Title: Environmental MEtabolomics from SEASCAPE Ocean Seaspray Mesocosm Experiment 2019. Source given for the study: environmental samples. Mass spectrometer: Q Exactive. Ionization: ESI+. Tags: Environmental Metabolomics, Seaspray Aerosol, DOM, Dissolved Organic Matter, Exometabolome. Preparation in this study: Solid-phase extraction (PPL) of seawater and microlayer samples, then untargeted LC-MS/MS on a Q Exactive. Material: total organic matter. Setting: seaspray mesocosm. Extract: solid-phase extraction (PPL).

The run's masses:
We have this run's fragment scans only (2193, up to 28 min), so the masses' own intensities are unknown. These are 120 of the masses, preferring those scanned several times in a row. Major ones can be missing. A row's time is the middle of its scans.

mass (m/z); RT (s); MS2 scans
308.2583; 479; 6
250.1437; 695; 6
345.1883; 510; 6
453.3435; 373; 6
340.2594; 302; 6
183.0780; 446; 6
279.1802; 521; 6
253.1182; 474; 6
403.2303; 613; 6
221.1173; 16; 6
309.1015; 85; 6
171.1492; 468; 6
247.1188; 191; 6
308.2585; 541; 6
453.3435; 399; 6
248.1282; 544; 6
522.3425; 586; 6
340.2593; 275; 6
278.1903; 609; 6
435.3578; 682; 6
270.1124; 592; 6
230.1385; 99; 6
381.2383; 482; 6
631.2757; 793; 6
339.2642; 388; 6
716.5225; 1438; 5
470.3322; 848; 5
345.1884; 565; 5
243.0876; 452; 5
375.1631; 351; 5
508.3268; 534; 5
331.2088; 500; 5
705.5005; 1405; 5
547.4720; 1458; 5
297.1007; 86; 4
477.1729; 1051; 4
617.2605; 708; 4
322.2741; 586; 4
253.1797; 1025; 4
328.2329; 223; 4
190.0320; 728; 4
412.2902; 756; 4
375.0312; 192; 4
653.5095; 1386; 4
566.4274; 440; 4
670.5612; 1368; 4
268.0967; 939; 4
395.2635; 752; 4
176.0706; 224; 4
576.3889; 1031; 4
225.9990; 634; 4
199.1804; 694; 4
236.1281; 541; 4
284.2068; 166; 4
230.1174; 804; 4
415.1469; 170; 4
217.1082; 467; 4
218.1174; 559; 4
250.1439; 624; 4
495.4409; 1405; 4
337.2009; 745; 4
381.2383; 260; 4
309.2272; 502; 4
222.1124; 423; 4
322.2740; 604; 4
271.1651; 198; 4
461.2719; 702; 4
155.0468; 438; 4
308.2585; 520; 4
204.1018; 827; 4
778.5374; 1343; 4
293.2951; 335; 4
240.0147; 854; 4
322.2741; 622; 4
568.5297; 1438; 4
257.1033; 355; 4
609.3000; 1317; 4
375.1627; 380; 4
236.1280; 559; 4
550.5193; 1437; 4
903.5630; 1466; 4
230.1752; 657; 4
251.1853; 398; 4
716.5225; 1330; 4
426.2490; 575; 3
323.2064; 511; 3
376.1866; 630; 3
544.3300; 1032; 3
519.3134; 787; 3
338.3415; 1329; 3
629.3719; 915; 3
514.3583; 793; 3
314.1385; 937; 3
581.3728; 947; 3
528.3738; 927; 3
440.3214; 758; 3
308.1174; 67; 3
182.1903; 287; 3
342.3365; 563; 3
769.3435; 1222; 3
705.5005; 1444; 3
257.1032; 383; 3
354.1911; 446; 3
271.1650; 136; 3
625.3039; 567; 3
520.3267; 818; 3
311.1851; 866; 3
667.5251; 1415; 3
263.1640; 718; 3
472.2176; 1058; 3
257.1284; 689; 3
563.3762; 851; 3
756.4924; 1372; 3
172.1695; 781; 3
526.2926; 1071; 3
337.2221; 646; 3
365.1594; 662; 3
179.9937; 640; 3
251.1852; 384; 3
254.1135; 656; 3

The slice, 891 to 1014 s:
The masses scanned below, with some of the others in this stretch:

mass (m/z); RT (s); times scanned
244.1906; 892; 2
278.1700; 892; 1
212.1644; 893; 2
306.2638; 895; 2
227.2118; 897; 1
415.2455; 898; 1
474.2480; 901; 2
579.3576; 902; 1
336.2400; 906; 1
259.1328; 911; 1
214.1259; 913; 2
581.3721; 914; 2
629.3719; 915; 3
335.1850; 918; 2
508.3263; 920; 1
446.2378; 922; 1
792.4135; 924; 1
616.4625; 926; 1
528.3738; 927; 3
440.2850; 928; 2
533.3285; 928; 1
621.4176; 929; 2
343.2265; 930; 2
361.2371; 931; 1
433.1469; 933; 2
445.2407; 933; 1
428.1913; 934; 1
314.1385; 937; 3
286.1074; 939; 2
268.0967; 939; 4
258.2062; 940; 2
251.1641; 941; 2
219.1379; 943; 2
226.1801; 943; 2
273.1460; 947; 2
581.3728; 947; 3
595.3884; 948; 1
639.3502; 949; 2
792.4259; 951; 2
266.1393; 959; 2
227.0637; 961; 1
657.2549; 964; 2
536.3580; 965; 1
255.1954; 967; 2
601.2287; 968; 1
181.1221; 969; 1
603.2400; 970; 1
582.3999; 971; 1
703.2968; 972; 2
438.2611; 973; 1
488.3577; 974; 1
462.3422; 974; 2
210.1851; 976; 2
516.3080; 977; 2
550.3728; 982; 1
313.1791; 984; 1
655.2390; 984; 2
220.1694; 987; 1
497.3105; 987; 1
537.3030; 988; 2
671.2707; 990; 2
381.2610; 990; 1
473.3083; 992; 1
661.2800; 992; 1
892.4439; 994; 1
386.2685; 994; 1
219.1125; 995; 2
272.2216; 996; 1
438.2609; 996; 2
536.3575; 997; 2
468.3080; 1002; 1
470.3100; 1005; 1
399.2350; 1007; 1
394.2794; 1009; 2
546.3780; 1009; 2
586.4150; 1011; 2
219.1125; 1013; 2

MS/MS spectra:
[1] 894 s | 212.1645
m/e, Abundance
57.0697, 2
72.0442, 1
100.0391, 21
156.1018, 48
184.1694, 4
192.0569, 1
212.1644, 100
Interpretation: Peaks explained: 184.1694 C11H22NO+, 156.1018 C8H14NO2+, 100.0391 C4H6NO2+. Composition C12H22NO2+; not identified further.

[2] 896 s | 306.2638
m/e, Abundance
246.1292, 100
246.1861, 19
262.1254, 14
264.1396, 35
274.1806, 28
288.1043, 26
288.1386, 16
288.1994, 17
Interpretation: Ion formula probably C16H36NO4+. A better scan would help confirm this.

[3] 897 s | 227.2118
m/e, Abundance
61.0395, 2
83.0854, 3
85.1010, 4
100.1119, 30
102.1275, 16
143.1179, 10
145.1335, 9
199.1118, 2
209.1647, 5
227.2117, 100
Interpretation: Assigned ions: 143.1179 C7H15N2O+, 102.1275 C6H16N+, 100.1119 C6H14N+. Ion C13H27N2O+, likely [M+H]+ of C13H26N2O; structure open.
Structure candidates for C13H26N2O [M+H]+, most likely first:
- 1-cyclohexyl-3-(3-methylpentan-2-yl)urea, CCC(C)C(C)NC(=O)NC1CCCCC1: 9%
- 1-cyclohexyl-3-(3,3-dimethylbutan-2-yl)urea, CC(NC(=O)NC1CCCCC1)C(C)(C)C: 6%
- not listed: 85%

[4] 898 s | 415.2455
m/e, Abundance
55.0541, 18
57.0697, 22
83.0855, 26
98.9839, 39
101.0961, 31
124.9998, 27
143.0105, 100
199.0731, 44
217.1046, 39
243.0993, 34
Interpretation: Fragment formulas: 243.0993 C8H20O6P+, 199.0731 C6H16O5P+, 143.0105 C2H8O5P+, 98.9839 H4O4P+. Ion C18H40O8P+, likely [M+H]+ of C18H39O8P; structure open. Likely class: Organic phosphoric acids and derivatives.

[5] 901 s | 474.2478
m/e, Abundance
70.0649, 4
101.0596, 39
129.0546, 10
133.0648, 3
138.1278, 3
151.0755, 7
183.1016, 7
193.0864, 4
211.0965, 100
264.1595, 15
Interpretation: Candidate ion formulas, none certain: C26H36NO7+ 0.73. Under C26H36NO7+: peaks explained: 264.1595 C15H22NO3+, 211.0965 C11H15O4+, 101.0596 C5H9O2+.

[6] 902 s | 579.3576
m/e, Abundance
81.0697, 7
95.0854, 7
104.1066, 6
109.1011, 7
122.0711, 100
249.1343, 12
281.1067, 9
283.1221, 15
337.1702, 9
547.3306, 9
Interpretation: Low-mass fragments fit 122.0711 C6H8N3+, 109.1011 C8H13+, 104.1066 C5H14NO+, 95.0854 C7H11+, 81.0697 C6H9+. Candidate ion formulas, none certain: C30H51N4O5S+ 0.12.

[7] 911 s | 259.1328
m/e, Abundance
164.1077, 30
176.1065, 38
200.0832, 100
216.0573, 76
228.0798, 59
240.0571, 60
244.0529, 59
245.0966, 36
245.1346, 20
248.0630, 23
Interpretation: Ion formula probably C16H19O3+. Possibly formed in the source.

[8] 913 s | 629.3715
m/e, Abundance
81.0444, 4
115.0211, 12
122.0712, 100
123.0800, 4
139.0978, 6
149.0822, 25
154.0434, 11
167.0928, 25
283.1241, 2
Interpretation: Low-mass fragments fit 167.0928 C7H11N4O+, 149.0822 C7H9N4+, 139.0978 C6H11N4+, 122.0712 C6H8N3+.

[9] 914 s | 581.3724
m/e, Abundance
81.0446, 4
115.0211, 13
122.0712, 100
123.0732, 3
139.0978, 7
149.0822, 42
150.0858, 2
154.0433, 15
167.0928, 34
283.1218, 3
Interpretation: Low-mass fragments fit 167.0928 C7H11N4O+, 149.0822 C7H9N4+, 139.0978 C6H11N4+, 122.0712 C6H8N3+. Candidate ion formulas, none certain: C30H53N4O5S+ 0.42.

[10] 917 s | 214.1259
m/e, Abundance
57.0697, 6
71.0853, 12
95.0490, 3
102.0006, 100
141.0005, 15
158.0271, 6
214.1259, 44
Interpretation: Assigned product ions: 102.0006 C3H4NOS+, 71.0853 C5H11+, 57.0697 C4H9+. C11H19NOS, seen as [M+H]+; assigned to Octhilinone, CCCCCCCCn1sccc1=O. Likely class: Heteroaromatic compounds.
Structure candidates for C11H19NOS [M+H]+, most likely first:
- Octhilinone, CCCCCCCCn1sccc1=O: 91%
- not listed: 9%

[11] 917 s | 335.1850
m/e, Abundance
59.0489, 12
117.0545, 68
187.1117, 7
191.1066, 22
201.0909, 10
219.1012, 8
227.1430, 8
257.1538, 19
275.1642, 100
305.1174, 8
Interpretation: Peaks explained: 275.1642 C17H23O3+, 257.1538 C17H21O2+, 201.0909 C13H13O2+, 191.1066 C12H15O2+, 117.0545 C5H9O3+, 59.0489 C3H7O+. Composition C19H27O5+; not identified further.

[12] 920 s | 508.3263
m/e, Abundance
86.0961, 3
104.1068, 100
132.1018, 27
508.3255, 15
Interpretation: Fragment formulas: 132.1018 C6H14NO2+, 104.1068 C5H14NO+. Likely CCC=CCC=CCC=CCC=CCC=CCC(=O)OCC(O)COC(OCC[N+](C)(C)C)C(=O)[O-] or a close isomer (C28H45NO7, [M+H]+).

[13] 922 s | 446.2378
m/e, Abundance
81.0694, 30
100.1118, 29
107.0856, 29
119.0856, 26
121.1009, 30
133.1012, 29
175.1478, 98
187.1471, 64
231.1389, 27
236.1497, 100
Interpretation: Low-mass fragments fit 133.1012 C10H13+, 121.1009 C9H13+, 107.0856 C8H11+, 100.1118 C6H14N+, 81.0694 C6H9+.

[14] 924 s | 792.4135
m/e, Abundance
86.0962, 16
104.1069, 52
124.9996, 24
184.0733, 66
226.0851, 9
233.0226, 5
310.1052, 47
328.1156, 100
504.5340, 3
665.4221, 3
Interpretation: Low-mass fragments fit 104.1069 C5H14NO+, 86.0962 C5H12N+. Often a marker: 104.1069 (choline); isomers are possible.

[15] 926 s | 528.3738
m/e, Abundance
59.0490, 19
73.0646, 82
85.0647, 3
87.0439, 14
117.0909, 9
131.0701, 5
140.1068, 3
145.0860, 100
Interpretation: Ion C25H54NO10+, likely [M+NH4]+ of C25H50O10; structure open.

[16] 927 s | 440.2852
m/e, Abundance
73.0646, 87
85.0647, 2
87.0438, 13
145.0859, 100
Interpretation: Fragments: 145.0859 C7H13O3+, 87.0438 C4H7O2+, 73.0646 C4H9O+. Ion C20H42NO9+, likely [M+NH4]+ of C20H38O9; structure open.

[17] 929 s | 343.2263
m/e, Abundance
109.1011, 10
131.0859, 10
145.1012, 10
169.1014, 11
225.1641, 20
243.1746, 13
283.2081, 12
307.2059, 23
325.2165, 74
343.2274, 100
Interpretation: Composition C22H31O3+; not identified further.

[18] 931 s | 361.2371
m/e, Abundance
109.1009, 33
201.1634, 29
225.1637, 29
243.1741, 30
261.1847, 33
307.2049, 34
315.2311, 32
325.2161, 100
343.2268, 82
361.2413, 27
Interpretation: Peaks explained: 343.2268 C22H31O3+, 325.2161 C22H29O2+. Composition C22H33O4+; not identified further.

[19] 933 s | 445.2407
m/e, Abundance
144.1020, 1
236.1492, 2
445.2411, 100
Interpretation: Ion formula probably C20H38NaO9+. Another ion of the same compound would help confirm this.

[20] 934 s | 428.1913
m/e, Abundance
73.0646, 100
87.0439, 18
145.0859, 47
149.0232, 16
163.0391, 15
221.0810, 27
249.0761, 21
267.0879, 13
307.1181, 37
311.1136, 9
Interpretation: Fragment formulas: 307.1181 C16H19O6+, 249.0761 C13H13O5+, 221.0810 C12H13O4+, 145.0859 C7H13O3+, 87.0439 C4H7O2+, 73.0646 C4H9O+. Ion C20H30NO9+, likely [M+NH4]+ of C20H26O9; structure open.

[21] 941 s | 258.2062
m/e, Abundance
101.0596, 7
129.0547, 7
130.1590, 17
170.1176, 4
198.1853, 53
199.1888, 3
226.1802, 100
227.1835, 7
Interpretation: Assigned ions: 226.1802 C13H24NO2+, 198.1853 C12H24NO+, 130.1590 C8H20N+. Ion C14H28NO3+, likely [M+H]+ of C14H27NO3; structure open. Likely class: Fatty Acyls.
Structure candidates for C14H27NO3 [M+H]+, most likely first:
- CCCCN(CCCC)C(=O)CCCC(=O)OC (in silico): 19%
- not listed: 81%

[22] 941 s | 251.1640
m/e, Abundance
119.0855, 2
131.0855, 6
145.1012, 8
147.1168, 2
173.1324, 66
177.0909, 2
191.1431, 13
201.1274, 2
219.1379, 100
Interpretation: Composition C15H23O3+; not identified further.

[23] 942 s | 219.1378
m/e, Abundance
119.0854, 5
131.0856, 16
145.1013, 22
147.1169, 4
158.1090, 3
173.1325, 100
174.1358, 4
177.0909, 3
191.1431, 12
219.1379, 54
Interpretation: Fragments: 173.1325 C13H17+, 145.1013 C11H13+. Composition C14H19O2+; not identified further.

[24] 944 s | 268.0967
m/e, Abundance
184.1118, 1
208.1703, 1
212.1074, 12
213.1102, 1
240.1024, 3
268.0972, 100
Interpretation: Peaks explained: 240.1024 C15H14NO2+, 212.1074 C14H14NO+. Composition C16H14NO3+; not identified further. Possibly formed in the source.

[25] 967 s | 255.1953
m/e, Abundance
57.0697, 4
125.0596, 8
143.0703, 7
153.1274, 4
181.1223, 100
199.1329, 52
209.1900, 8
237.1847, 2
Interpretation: Assigned ions: 199.1329 C11H19O3+, 181.1223 C11H17O2+. Composition C15H27O3+; not identified further.

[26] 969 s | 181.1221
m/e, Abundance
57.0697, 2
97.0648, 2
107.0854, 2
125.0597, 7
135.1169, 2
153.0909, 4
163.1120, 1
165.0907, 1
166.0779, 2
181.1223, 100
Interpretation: Peaks explained: 153.0909 C9H13O2+, 125.0597 C7H9O2+, 107.0854 C8H11+. Composition C11H17O2+; not identified further.

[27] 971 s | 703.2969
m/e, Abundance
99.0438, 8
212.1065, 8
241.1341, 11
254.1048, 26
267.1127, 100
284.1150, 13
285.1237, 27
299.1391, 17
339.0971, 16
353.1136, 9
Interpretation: Low-mass fragments fit 99.0438 C5H7O2+. Candidate ion formulas, none certain: C37H43N4O10+ 0.16.

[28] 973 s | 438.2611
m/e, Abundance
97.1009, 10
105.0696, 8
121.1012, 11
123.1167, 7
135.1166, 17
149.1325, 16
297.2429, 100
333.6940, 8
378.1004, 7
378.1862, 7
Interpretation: Peaks explained: 297.2429 C18H33O3+, 149.1325 C11H17+, 135.1166 C10H15+. lysophosphatidylethanolamine; LPE 15:1; C20H40NO7P; [M+H]+.

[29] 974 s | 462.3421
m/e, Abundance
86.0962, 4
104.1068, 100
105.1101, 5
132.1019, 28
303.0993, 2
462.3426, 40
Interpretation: Fragment formulas: 132.1019 C6H14NO2+, 104.1068 C5H14NO+. Tentatively LDGCC 14:0, CCCCCCCCCCCCCC(=O)OCC(O)COC(OCC[N+](C)(C)C)C(=O)[O-] or a related isomer (C24H47NO7, [M+H]+).

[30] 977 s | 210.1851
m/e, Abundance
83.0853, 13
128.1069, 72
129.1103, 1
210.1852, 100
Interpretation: Ion C13H24NO+, likely [M+H]+ of C13H23NO; structure open.
Structure candidates for C13H23NO [M+H]+, most likely first:
- N,N-dicyclohexylformamide, O=CN(C1CCCCC1)C1CCCCC1: 40%
- N-cyclohexylcyclohexanecarboxamide, O=C(NC1CCCCC1)C1CCCCC1: 7%
- not listed: 53%

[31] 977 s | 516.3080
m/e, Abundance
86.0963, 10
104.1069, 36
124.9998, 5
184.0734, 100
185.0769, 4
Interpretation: Assigned product ions: 184.0734 C5H15NO4P+, 104.1069 C5H14NO+. Level 3: LPC 18:4 | C26H46NO7P | [M+H]+.

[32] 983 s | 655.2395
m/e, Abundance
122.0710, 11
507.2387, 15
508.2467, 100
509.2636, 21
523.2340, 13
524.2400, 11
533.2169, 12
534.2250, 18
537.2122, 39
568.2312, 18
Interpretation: Ion formula probably C35H35N4O9+. Another ion of the same compound would help confirm this.

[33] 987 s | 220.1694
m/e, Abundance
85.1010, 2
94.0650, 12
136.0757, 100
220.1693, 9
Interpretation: Fragments: 136.0757 C8H10NO+, 94.0650 C6H8N+. Ion C14H22NO+, likely [M+H]+ of C14H21NO; structure open.

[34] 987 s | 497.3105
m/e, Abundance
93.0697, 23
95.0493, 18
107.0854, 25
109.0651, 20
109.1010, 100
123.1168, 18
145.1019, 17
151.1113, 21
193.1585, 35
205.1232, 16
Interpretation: Peaks explained: 193.1585 C13H21O+, 109.1010 C8H13+, 107.0854 C8H11+, 93.0697 C7H9+. Composition C27H45O8+; not identified further.

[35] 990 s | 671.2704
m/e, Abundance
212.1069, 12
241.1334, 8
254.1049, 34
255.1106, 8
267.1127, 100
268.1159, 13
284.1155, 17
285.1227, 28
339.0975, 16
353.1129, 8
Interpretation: Peaks explained: 285.1227 C16H17N2O3+, 267.1127 C16H15N2O2+. Ion formula probably C36H39N4O9+.

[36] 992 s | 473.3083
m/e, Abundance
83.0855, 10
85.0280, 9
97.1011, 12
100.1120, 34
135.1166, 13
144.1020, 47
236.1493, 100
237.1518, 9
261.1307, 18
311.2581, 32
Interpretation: Low-mass fragments fit 144.1020 C7H14NO2+, 135.1166 C10H15+, 100.1120 C6H14N+, 97.1011 C7H13+, 83.0855 C6H11+.

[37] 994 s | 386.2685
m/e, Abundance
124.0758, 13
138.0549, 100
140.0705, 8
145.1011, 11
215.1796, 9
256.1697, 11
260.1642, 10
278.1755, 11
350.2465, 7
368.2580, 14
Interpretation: Assigned ions: 368.2580 C24H34NO2+, 256.1697 C17H22NO+, 138.0549 C7H8NO2+, 124.0758 C7H10NO+. Ion C24H36NO3+, likely [M+H]+ of C24H35NO3; structure open.

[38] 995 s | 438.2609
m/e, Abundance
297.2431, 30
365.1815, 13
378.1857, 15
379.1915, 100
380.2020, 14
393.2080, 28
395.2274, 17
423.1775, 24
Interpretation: Composition C20H41NO7P+; not identified further. A better scan would help confirm this.

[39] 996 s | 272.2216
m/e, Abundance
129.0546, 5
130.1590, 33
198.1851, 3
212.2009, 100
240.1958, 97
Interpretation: Assigned product ions: 240.1958 C14H26NO2+, 212.2009 C13H26NO+, 130.1590 C8H20N+, 129.0546 C6H9O3+. Composition C15H30NO3+; not identified further. Likely class: Fatty Acyls.

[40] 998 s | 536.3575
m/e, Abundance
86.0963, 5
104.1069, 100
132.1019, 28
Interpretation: Candidate ion formulas, none certain: C30H50NO7+ 0.86. Under C30H50NO7+: assigned ions: 132.1019 C6H14NO2+, 104.1069 C5H14NO+.

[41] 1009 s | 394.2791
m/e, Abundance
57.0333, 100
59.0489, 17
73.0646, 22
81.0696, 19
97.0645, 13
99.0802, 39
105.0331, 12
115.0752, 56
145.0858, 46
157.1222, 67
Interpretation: Peaks explained: 157.1222 C9H17O2+, 145.0858 C7H13O3+, 115.0752 C6H11O2+, 99.0802 C6H11O+, 73.0646 C4H9O+, 57.0333 C3H5O+. Ion C19H40NO7+, likely [M+NH4]+ of C19H36O7; structure open.

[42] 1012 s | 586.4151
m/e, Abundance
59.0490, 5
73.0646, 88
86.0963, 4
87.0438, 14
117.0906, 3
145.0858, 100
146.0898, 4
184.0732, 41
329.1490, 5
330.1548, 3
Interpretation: Low-mass fragments fit 145.0858 C7H13O3+, 87.0438 C4H7O2+, 73.0646 C4H9O+, 59.0490 C3H7O+.

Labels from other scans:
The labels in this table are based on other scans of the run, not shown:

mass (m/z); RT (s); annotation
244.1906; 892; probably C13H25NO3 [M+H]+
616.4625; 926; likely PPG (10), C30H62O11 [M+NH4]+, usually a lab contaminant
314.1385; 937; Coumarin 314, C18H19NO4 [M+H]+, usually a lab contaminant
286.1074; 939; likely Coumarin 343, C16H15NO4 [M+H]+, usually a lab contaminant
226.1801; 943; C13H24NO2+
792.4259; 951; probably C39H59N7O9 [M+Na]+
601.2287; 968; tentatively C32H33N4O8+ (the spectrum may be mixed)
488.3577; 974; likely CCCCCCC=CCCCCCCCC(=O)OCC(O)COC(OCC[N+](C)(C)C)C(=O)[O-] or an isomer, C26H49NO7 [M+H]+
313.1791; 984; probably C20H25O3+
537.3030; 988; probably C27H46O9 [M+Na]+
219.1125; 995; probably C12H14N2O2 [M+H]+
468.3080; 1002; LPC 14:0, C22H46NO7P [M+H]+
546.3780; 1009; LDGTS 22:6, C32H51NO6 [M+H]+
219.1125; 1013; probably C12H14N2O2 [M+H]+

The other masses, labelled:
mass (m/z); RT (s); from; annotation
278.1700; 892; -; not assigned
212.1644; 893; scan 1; C12H22NO2+
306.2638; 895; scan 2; tentatively C16H36NO4+
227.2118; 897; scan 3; probably C13H26N2O [M+H]+
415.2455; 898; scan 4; probably C18H39O8P [M+H]+
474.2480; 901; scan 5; not assigned
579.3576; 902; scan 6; not assigned
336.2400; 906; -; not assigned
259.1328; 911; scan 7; tentatively C16H19O3+
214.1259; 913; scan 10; Octhilinone, C11H19NOS [M+H]+, usually a lab contaminant
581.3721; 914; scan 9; not assigned
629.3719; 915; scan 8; not assigned
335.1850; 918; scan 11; C19H27O5+
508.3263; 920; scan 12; likely CCC=CCC=CCC=CCC=CCC=CCC(=O)OCC(O)COC(OCC[N+](C)(C)C)C(=O)[O-] or an isomer, C28H45NO7 [M+H]+
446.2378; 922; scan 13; not assigned
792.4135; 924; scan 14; not assigned
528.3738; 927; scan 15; probably C25H50O10 [M+NH4]+
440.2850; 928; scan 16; probably C20H38O9 [M+NH4]+
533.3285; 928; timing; probably [M+Na]+ of the molecule that gives 528.3738 (C25H50O10)
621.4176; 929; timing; probably [M+Na]+ of the molecule that gives 616.4625 (likely PPG (10)), usually a lab contaminant
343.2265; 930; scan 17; C22H31O3+
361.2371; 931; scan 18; C22H33O4+
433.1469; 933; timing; probably [M+Na]+ of the molecule that gives 428.1913 (C20H26O9)
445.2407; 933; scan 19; tentatively C20H38NaO9+
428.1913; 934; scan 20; probably C20H26O9 [M+NH4]+
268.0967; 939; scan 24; C16H14NO3+
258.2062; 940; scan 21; probably C14H27NO3 [M+H]+
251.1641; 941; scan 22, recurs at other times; C15H23O3+ (perhaps background, or a peak's tail)
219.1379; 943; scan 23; C14H19O2+
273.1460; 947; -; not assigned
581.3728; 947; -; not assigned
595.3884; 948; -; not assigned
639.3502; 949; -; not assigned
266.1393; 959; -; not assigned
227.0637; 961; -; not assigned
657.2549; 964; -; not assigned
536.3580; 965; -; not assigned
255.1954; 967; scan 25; C15H27O3+
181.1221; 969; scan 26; C11H17O2+
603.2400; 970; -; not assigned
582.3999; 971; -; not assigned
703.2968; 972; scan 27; not assigned
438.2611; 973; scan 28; LPE 15:1, C20H40NO7P [M+H]+
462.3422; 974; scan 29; tentatively LDGCC 14:0 or an isomer, C24H47NO7 [M+H]+
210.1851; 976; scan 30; probably C13H23NO [M+H]+
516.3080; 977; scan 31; LPC 18:4, C26H46NO7P [M+H]+
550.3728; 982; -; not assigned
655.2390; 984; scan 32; tentatively C35H35N4O9+
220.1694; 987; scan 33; probably C14H21NO [M+H]+
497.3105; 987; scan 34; C27H45O8+
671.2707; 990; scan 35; tentatively C36H39N4O9+
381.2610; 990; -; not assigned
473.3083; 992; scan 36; not assigned
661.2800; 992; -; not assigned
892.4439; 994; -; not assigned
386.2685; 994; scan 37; probably C24H35NO3 [M+H]+
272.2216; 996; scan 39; C15H30NO3+
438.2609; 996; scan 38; probably C20H41NO7P+
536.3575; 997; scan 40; not assigned
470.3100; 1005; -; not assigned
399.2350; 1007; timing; probably [M+Na]+ of the molecule that gives 394.2794 (C19H36O7)
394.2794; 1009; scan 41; probably C19H36O7 [M+NH4]+
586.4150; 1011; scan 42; not assigned

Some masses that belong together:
- At 926 s, 2 masses probably come from one molecule, likely PPG (10) (C30H62O11), usually a lab contaminant: 616.4625 [M+NH4]+ and 621.4176 [M+Na]+.
- At 927 s, 2 masses probably come from one molecule, C25H50O10: 528.3738 [M+NH4]+ and 533.3285 [M+Na]+.
- At 934 s, 2 masses probably come from one molecule, C20H26O9: 428.1913 [M+NH4]+ and 433.1469 [M+Na]+.
- At 1009 s, 2 masses probably come from one molecule, C19H36O7: 394.2794 [M+NH4]+ and 399.2350 [M+Na]+.